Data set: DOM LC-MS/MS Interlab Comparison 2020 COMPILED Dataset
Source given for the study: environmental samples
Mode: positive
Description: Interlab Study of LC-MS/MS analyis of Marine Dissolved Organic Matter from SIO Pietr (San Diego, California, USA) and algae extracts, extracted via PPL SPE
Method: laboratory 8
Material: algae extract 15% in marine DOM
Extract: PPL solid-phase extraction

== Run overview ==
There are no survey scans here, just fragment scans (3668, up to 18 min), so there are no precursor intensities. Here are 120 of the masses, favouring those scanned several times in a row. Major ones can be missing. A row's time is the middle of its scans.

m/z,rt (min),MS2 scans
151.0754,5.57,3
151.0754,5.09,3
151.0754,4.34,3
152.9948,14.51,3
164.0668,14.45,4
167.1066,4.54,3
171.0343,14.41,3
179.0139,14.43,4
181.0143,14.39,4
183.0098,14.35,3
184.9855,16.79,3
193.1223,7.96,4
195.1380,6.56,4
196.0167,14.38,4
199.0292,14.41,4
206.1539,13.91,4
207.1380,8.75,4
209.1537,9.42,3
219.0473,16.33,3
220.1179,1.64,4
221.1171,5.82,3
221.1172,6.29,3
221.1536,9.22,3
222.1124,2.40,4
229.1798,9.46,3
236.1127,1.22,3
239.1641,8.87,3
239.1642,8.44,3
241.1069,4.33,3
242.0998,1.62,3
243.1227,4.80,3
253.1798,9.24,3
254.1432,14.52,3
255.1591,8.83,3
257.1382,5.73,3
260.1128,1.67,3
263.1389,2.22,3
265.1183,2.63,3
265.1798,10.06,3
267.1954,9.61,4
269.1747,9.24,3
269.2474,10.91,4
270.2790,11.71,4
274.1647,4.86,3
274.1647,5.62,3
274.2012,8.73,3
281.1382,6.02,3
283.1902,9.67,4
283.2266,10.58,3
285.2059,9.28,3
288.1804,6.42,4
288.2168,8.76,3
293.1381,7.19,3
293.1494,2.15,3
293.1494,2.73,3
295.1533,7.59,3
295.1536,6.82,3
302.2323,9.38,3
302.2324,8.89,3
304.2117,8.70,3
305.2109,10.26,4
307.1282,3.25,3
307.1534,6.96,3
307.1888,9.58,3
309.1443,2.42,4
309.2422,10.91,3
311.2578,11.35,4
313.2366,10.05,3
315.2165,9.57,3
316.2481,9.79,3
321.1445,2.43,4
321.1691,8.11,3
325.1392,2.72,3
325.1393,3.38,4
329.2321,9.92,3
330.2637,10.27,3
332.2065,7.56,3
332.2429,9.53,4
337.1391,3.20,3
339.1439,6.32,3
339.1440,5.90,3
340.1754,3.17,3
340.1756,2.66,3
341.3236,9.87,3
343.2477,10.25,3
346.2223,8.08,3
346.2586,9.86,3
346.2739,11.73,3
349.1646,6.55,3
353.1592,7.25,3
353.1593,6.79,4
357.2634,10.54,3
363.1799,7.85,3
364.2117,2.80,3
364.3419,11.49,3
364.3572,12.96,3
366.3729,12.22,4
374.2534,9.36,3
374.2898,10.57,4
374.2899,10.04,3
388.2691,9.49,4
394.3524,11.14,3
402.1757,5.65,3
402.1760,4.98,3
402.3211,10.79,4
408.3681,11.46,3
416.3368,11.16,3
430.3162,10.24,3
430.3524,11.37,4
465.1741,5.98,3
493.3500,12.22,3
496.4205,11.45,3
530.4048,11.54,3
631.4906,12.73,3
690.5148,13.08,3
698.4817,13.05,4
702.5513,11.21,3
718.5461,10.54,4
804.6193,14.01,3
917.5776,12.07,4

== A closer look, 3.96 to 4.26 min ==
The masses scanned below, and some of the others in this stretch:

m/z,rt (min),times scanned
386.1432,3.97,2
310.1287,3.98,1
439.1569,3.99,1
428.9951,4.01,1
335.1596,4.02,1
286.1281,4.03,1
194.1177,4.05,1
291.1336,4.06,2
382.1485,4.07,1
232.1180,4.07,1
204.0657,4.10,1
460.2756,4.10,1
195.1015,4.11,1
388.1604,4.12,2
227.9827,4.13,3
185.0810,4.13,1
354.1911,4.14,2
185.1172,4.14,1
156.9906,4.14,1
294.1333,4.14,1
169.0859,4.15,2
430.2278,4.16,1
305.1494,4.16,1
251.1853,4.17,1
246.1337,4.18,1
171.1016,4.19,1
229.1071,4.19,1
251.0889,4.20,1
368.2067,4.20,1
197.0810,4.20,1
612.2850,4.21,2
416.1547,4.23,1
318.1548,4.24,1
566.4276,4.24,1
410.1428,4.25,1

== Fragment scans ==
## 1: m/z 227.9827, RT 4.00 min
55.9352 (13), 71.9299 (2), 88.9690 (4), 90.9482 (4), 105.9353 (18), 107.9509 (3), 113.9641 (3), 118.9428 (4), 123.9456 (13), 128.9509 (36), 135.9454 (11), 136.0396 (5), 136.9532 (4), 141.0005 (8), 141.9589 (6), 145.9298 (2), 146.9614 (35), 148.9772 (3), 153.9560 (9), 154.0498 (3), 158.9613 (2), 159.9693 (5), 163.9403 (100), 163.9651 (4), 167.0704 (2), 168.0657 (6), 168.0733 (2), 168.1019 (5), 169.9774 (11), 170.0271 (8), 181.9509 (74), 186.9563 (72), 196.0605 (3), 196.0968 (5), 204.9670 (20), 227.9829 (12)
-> Reads as inorganic or metal-containing ion. (p = 0.80)

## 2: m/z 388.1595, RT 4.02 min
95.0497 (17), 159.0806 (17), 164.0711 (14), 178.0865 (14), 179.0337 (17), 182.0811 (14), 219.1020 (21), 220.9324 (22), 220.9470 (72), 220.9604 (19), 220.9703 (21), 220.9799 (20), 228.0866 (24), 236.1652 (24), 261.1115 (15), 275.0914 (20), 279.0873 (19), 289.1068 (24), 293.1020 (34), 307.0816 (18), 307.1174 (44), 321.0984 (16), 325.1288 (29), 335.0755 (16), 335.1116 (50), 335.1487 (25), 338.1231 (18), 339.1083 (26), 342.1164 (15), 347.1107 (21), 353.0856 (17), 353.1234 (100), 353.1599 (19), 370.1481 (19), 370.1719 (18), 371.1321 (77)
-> Tentative composition C17H26NO9+. This scan alone may not settle the call. (p = 0.87).
Peak formulas, by exact mass: 353.1234 C17H21O8+ (loss of H2O + NH3); 339.1083 C16H19O8+; 338.1231 C16H20NO7+; 325.1288 C16H21O7+ (loss of CH5NO2); 321.0984 C16H17O7+; 307.1174 C16H19O6+; 307.0816 C15H15O7+; 293.1020 C15H17O6+; 289.1068 C16H17O5+; 279.0873 C14H15O6+; 275.0914 C15H15O5+; 236.1652 C14H22NO2+; 228.0866 C10H14NO5+; 220.9799 C5H3NO9+•; 219.1020 C13H15O3+; 182.0811 C9H12NO3+; 179.0337 C9H7O4+; 178.0865 C10H12NO2+; 164.0711 C9H10NO2+; 159.0806 C11H11O+; 95.0497 C6H7O+

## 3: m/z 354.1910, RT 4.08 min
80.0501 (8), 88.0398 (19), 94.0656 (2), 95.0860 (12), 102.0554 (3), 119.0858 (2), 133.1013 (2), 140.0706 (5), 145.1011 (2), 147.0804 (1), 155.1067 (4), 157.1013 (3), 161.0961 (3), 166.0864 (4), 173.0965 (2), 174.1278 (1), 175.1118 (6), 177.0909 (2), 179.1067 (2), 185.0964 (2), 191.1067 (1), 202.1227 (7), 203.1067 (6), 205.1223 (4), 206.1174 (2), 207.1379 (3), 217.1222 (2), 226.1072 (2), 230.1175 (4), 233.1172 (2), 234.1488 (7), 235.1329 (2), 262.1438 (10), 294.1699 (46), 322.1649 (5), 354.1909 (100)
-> Ion C18H28NO6+, likely [M+H]+ of C18H27NO6; structure open. (p = 0.97).
Peak formulas, by exact mass: 354.1909 C18H28NO6+ (precursor); 322.1649 C17H24NO5+ (loss of CH4O); 294.1699 C16H24NO4+ (loss of C2H4O2); 262.1438 C15H20NO3+ (loss of C3H8O3); 235.1329 C14H19O3+; 234.1488 C14H20NO2+; 233.1172 C14H17O3+; 207.1379 C13H19O2+; 206.1174 C12H16NO2+; 205.1223 C13H17O2+; 203.1067 C13H15O2+; 202.1227 C13H16NO+; 175.1118 C12H15O+; 166.0864 C9H12NO2+; 161.0961 C11H13O+; 157.1013 C12H13+; 155.1067 C9H15O2+; 140.0706 C7H10NO2+; 119.0858 C9H11+; 102.0554 C4H8NO2+; 95.0860 C7H11+; 88.0398 C3H6NO2+; 80.0501 C5H6N+
Candidates for C18H27NO6 [M+H]+, with the chance of each: COC(=O)CC1C(C(C)=CC=CC(C)C(=O)OC)CNC1C(=O)OC (in silico) 0.14; something else 0.86

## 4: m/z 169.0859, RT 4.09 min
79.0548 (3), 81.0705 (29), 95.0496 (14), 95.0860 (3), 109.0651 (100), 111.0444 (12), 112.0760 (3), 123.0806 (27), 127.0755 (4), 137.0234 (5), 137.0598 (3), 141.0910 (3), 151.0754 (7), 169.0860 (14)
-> Level 3: related to the [M+H-H2O]+ ion of Vanylglycol, COc1cc(C(O)CO)ccc1O, with +H2 (+2.0157 Da). Ion formula C9H13O3+. The scaffold is a hypothesis.
Peak formulas, by exact mass: 169.0860 C9H13O3+ (precursor); 151.0754 C9H11O2+ (loss of H2O); 137.0598 C8H9O2+ (loss of CH4O); 127.0755 C7H11O2+ (loss of C2H2O); 123.0806 C8H11O+ (loss of CH2O2); 111.0444 C6H7O2+ (loss of C3H6O); 109.0651 C7H9O+ (loss of C2H4O2); 95.0496 C6H7O+ (loss of C3H6O2); 81.0705 C6H9+ (loss of C3H4O3); 79.0548 C6H7+ (loss of C3H6O3)

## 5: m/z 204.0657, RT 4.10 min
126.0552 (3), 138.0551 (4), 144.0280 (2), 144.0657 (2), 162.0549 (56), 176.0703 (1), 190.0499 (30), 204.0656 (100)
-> Ion C11H10NO3+, likely [M+H]+ of C11H9NO3; structure open. (p = 0.96).
Peak formulas, by exact mass: 204.0656 C11H10NO3+ (precursor); 190.0499 C10H8NO3+ (loss of CH2); 162.0549 C9H8NO2+ (loss of C2H2O); 138.0551 C7H8NO2+ (loss of C4H2O)
Candidates for C11H9NO3 [M+H]+, with the chance of each: methyl 4-oxo-1H-quinoline-2-carboxylate, COC(=O)c1cc(=O)c2ccccc2[nH]1 0.25; something else 0.75

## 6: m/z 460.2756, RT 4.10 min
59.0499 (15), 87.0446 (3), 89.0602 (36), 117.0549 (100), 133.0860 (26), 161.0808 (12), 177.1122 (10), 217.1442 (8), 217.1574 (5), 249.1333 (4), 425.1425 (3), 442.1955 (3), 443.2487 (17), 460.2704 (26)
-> [M+NH4]+ of C19H38O11, probably COC(=O)COCCOCCOCCOCCOCCOCCOCCOCCO. (p = 0.72). Likely class: Carboxylic acids and derivatives.
Peak formulas, by exact mass: 443.2487 C19H39O11+ (loss of NH3); 217.1442 C11H21O4+; 177.1122 C8H17O4+; 161.0808 C7H13O4+; 133.0860 C6H13O3+; 117.0549 C5H9O3+; 89.0602 C4H9O2+; 59.0499 C3H7O+
Candidates for C19H38O11 [M+NH4]+, with the chance of each: COC(=O)COCCOCCOCCOCCOCCOCCOCCOCCO 0.72; O=C(O)CCOCCOCCOCCOCCOCCOCCOCCOCCO 0.05; something else 0.23

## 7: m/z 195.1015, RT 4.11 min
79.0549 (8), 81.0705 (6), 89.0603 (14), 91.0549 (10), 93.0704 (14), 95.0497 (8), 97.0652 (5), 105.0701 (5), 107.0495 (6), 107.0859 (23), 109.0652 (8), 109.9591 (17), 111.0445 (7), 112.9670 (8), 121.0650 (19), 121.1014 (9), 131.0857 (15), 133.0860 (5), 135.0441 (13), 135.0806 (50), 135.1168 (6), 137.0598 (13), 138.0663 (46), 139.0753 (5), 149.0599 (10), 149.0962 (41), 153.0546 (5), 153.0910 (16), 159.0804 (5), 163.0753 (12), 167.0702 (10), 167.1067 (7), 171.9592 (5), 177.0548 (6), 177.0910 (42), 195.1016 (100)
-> Ion C11H15O3+, likely [M+H]+ of C11H14O3; structure open. (p = 0.88).
Peak formulas, by exact mass: 195.1016 C11H15O3+ (precursor); 177.0910 C11H13O2+ (loss of H2O); 167.1067 C10H15O2+ (loss of CO); 167.0702 C9H11O3+ (loss of C2H4); 163.0753 C10H11O2+ (loss of CH4O); 159.0804 C11H11O+ (loss of 2 H2O); 153.0910 C9H13O2+ (loss of C2H2O); 153.0546 C8H9O3+ (loss of C3H6); 149.0962 C10H13O+ (loss of CH2O2); 149.0599 C9H9O2+ (loss of C2H6O); 139.0753 C8H11O2+ (loss of C3H4O); 137.0598 C8H9O2+ (loss of C3H6O); 135.0806 C9H11O+ (loss of C2H4O2); 135.0441 C8H7O2+ (loss of C3H8O); 131.0857 C10H11+ (loss of CH2O2 + H2O); 121.1014 C9H13+ (loss of C2H2O3); 121.0650 C8H9O+ (loss of C3H6O2); 111.0445 C6H7O2+ (loss of C5H8O); 109.0652 C7H9O+ (loss of C4H6O2); 107.0859 C8H11+ (loss of C3H4O3); 107.0495 C7H7O+ (loss of C4H8O2); 105.0701 C8H9+ (loss of C3H6O3); 97.0652 C6H9O+ (loss of C5H6O2); 95.0497 C6H7O+; 93.0704 C7H9+; 91.0549 C7H7+; 81.0705 C6H9+; 79.0549 C6H7+

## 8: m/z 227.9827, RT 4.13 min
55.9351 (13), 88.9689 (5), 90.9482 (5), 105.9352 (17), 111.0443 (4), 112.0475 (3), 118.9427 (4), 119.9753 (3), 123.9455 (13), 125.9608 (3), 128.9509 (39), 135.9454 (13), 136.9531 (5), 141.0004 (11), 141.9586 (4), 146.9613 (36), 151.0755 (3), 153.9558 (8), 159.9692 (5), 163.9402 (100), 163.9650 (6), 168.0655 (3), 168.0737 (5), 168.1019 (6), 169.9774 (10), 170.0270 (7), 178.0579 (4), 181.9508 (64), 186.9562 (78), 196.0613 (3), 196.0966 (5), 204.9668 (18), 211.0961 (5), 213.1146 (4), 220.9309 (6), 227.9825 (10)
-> Reads as inorganic or metal-containing ion. (p = 0.80)

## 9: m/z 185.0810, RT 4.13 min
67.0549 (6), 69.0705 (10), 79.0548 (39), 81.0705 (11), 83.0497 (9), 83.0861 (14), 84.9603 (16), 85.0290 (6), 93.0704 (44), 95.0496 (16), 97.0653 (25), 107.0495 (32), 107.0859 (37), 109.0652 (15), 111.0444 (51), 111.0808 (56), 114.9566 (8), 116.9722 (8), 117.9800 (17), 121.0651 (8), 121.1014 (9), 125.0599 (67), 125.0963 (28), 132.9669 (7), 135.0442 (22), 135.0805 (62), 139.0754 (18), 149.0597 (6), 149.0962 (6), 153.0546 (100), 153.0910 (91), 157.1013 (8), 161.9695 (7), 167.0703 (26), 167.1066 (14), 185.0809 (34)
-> Ion formula C9H13O4+; adduct and structure open. (p = 0.98).
Peak formulas, by exact mass: 185.0809 C9H13O4+ (precursor); 167.0703 C9H11O3+ (loss of H2O); 153.0546 C8H9O3+ (loss of CH4O); 149.0597 C9H9O2+ (loss of 2 H2O); 139.0754 C8H11O2+ (loss of CH2O2); 135.0442 C8H7O2+; 125.0599 C7H9O2+ (loss of C2H4O2); 121.0651 C8H9O+ (loss of CH2O2 + H2O); 111.0808 C7H11O+ (loss of C2H2O3); 111.0444 C6H7O2+ (loss of C3H6O2); 109.0652 C7H9O+ (loss of C2H4O3); 107.0859 C8H11+ (loss of CH2O4); 107.0495 C7H7O+ (loss of C2H6O3); 97.0653 C6H9O+ (loss of C3H4O3); 95.0496 C6H7O+ (loss of C3H6O3); 93.0704 C7H9+ (loss of C2H4O4); 85.0290 C4H5O2+; 83.0861 C6H11+; 83.0497 C5H7O+; 81.0705 C6H9+; 79.0548 C6H7+; 69.0705 C5H9+; 67.0549 C5H7+

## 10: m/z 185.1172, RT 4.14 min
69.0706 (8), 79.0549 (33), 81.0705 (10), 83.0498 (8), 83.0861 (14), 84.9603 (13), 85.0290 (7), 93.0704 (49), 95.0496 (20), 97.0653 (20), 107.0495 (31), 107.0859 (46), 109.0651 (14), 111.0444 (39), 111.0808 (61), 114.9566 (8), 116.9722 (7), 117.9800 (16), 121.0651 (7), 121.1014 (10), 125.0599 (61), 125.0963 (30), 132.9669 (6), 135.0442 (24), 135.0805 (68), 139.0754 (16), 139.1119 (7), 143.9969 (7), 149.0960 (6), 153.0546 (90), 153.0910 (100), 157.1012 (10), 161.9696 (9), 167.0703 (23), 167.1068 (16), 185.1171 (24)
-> Tentatively the lipid FA 9:2;O methyl ester (C10H16O3, [M+H]+). (p = 0.53).
Peak formulas, by exact mass: 185.1171 C10H17O3+ (precursor); 167.1068 C10H15O2+ (loss of H2O); 153.0910 C9H13O2+ (loss of CH4O); 149.0960 C10H13O+ (loss of 2 H2O); 139.1119 C9H15O+ (loss of CH2O2); 139.0754 C8H11O2+ (loss of C2H6O); 135.0805 C9H11O+; 125.0963 C8H13O+ (loss of C2H4O2); 125.0599 C7H9O2+ (loss of C3H8O); 121.1014 C9H13+ (loss of CH2O2 + H2O); 121.0651 C8H9O+; 111.0808 C7H11O+ (loss of C3H6O2); 111.0444 C6H7O2+ (loss of C4H10O); 109.0651 C7H9O+ (loss of C3H8O2); 107.0859 C8H11+ (loss of C2H6O3); 107.0495 C7H7O+; 97.0653 C6H9O+ (loss of C4H8O2); 95.0496 C6H7O+ (loss of C4H10O2); 93.0704 C7H9+ (loss of C3H8O3); 85.0290 C4H5O2+; 83.0861 C6H11+; 83.0498 C5H7O+; 81.0705 C6H9+; 79.0549 C6H7+; 69.0706 C5H9+

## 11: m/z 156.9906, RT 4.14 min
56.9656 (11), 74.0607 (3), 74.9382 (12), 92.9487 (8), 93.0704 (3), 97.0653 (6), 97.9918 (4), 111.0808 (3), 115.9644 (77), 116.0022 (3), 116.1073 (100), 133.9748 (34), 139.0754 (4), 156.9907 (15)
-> Reads as inorganic or metal-containing ion. This scan alone may not settle the call. (p = 0.78)

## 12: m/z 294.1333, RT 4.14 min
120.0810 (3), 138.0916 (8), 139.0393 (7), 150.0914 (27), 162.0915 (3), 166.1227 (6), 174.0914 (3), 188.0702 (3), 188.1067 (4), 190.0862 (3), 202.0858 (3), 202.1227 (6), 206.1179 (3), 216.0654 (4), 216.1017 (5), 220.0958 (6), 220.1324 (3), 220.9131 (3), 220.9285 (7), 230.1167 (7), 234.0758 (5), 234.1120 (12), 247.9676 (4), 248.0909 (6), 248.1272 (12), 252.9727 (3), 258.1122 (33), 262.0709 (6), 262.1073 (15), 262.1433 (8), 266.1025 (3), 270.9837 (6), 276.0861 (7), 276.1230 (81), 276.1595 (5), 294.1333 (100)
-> Ion C15H20NO5+, likely [M+H]+ of C15H19NO5; structure open. (p = 0.86).
Peak formulas, by exact mass: 294.1333 C15H20NO5+ (precursor); 276.1230 C15H18NO4+ (loss of H2O); 262.1073 C14H16NO4+ (loss of CH4O); 258.1122 C15H16NO3+ (loss of 2 H2O); 234.0758 C12H12NO4+ (loss of C3H8O); 216.1017 C13H14NO2+ (loss of C2H6O3); 216.0654 C12H10NO3+; 202.1227 C13H16NO+ (loss of C2H4O4); 188.1067 C12H14NO+; 188.0702 C11H10NO2+; 166.1227 C10H16NO+; 150.0914 C9H12NO+; 139.0393 C7H7O3+; 138.0916 C8H12NO+

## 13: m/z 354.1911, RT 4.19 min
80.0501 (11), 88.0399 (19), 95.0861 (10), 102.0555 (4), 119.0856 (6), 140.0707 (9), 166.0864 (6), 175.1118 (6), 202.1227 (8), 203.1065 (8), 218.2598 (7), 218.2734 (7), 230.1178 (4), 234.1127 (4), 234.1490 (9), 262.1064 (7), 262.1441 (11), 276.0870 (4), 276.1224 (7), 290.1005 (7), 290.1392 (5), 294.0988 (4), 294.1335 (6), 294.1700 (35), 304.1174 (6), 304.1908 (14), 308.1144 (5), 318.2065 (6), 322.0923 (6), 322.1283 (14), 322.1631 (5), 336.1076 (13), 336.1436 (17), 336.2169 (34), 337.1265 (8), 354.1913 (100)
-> Tentative composition C18H28NO6+.

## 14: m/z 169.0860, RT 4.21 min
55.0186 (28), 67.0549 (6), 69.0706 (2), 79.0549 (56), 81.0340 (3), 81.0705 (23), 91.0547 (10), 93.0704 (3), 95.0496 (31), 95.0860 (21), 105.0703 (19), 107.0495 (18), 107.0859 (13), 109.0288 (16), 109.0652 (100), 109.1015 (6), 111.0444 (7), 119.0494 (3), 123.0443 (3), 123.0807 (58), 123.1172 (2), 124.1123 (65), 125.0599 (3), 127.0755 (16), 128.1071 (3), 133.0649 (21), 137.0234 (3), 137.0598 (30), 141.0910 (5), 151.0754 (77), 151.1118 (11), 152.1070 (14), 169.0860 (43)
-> Ion formula C9H13O3+; adduct and structure open. (p = 1.00).
Peak formulas, by exact mass: 169.0860 C9H13O3+ (precursor); 151.0754 C9H11O2+ (loss of H2O); 141.0910 C8H13O2+ (loss of CO); 137.0598 C8H9O2+ (loss of CH4O); 133.0649 C9H9O+ (loss of 2 H2O); 127.0755 C7H11O2+ (loss of C2H2O); 123.0807 C8H11O+ (loss of CH2O2); 111.0444 C6H7O2+ (loss of C3H6O); 109.0652 C7H9O+ (loss of C2H4O2); 109.0288 C6H5O2+ (loss of C3H8O); 107.0859 C8H11+ (loss of CH2O3); 107.0495 C7H7O+ (loss of C2H6O2); 105.0703 C8H9+ (loss of CH2O2 + H2O); 95.0860 C7H11+ (loss of C2H2O3); 95.0496 C6H7O+ (loss of C3H6O2); 91.0547 C7H7+ (loss of C2H6O3); 81.0705 C6H9+ (loss of C3H4O3); 79.0549 C6H7+ (loss of C3H6O3); 67.0549 C5H7+; 55.0186 C3H3O+
Candidates for C9H12O3 [M+H]+, with the chance of each: 3-methyl-2-(3-oxobutyl)-2H-furan-5-one, CC(=O)CCC1OC(=O)C=C1C 0.09; Epoxyoxophorone, CC1(C)CC(=O)C2OC2(C)C1=O 0.04; 2-(3-oxobutyl)cyclopentane-1,3-dione, CC(=O)CCC1C(=O)CCC1=O 0.03; CC(=O)CCC1=C(C)COC1=O (in silico) 0.03; something else 0.81

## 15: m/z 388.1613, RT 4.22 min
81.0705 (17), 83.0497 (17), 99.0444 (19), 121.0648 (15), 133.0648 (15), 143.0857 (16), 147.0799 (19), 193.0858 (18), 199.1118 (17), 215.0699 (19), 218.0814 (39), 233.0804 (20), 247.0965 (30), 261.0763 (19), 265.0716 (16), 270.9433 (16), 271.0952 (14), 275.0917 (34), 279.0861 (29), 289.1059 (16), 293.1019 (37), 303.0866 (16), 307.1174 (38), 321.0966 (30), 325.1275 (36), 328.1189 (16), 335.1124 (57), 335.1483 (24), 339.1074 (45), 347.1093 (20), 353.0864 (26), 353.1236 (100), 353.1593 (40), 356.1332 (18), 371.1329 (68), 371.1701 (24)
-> Ion C17H26NO9+, likely [M+NH4]+ of C17H22O9; structure open. (p = 0.91).
Peak formulas, by exact mass: 353.1236 C17H21O8+ (loss of H2O + NH3); 339.1074 C16H19O8+; 335.1124 C17H19O7+ (loss of 2 H2O + NH3); 321.0966 C16H17O7+; 307.1174 C16H19O6+; 303.0866 C16H15O6+; 293.1019 C15H17O6+; 279.0861 C14H15O6+; 275.0917 C15H15O5+; 261.0763 C14H13O5+; 247.0965 C14H15O4+; 199.1118 C14H15O+; 193.0858 C11H13O3+; 147.0799 C10H11O+; 143.0857 C11H11+; 133.0648 C9H9O+; 121.0648 C8H9O+; 99.0444 C5H7O2+; 83.0497 C5H7O+; 81.0705 C6H9+

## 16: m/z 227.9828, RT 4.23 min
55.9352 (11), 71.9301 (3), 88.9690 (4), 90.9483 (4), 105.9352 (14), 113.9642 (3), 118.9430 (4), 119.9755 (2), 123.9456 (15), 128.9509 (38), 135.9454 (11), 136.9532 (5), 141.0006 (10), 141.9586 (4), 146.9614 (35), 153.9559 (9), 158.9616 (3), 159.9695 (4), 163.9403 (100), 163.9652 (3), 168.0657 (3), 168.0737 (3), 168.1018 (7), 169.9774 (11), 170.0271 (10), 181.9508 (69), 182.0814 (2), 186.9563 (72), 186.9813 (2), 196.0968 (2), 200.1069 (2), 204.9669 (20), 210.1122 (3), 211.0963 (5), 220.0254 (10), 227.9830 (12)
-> Reads as inorganic or metal-containing ion. (p = 0.80)

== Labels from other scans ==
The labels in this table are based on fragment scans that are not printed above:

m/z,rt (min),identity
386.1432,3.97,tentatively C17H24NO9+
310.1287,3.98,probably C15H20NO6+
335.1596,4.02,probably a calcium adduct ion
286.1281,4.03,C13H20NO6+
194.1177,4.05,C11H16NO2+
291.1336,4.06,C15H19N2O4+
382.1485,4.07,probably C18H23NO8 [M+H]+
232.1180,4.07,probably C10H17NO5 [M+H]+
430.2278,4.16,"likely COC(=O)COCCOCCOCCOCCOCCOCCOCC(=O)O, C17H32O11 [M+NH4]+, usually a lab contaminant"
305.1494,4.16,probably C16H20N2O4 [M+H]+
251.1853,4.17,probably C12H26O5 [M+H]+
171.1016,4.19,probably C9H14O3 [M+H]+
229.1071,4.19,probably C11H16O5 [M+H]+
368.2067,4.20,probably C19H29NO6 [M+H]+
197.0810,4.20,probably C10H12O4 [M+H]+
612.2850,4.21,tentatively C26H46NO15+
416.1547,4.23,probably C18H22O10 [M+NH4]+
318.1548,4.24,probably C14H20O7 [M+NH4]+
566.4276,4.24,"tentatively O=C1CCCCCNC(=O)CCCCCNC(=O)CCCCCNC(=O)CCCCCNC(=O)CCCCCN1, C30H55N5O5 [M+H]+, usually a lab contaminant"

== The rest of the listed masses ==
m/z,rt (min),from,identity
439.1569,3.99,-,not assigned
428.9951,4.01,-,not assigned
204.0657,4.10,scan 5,probably C11H9NO3 [M+H]+
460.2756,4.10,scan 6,"likely COC(=O)COCCOCCOCCOCCOCCOCCOCCOCCO, C19H38O11 [M+NH4]+, usually a lab contaminant"
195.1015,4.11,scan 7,probably C11H14O3 [M+H]+
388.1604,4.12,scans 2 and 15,probably C17H22O9 [M+NH4]+
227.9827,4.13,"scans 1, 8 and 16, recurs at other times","probably an inorganic or metal-containing ion (perhaps background, or a peak's tail)"
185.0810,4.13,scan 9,C9H13O4+
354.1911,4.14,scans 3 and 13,probably C18H27NO6 [M+H]+
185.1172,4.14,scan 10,"tentatively FA 9:2;O methyl ester, C10H16O3 [M+H]+"
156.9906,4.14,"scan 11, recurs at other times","probably an inorganic or metal-containing ion (perhaps background, or a peak's tail)"
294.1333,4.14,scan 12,probably C15H19NO5 [M+H]+
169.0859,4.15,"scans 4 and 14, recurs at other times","C9H13O3+ (perhaps background, or a peak's tail)"
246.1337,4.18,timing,probably [M+NH4]+ of the molecule that gives 229.1071 (C11H16O5)
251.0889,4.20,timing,probably [M+Na]+ of the molecule that gives 229.1071 (C11H16O5)
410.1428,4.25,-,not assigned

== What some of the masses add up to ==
- At 4.19 min, 3 masses probably come from one molecule, C11H16O5: 229.1071 [M+H]+, 251.0889 [M+Na]+ and 246.1337 [M+NH4]+.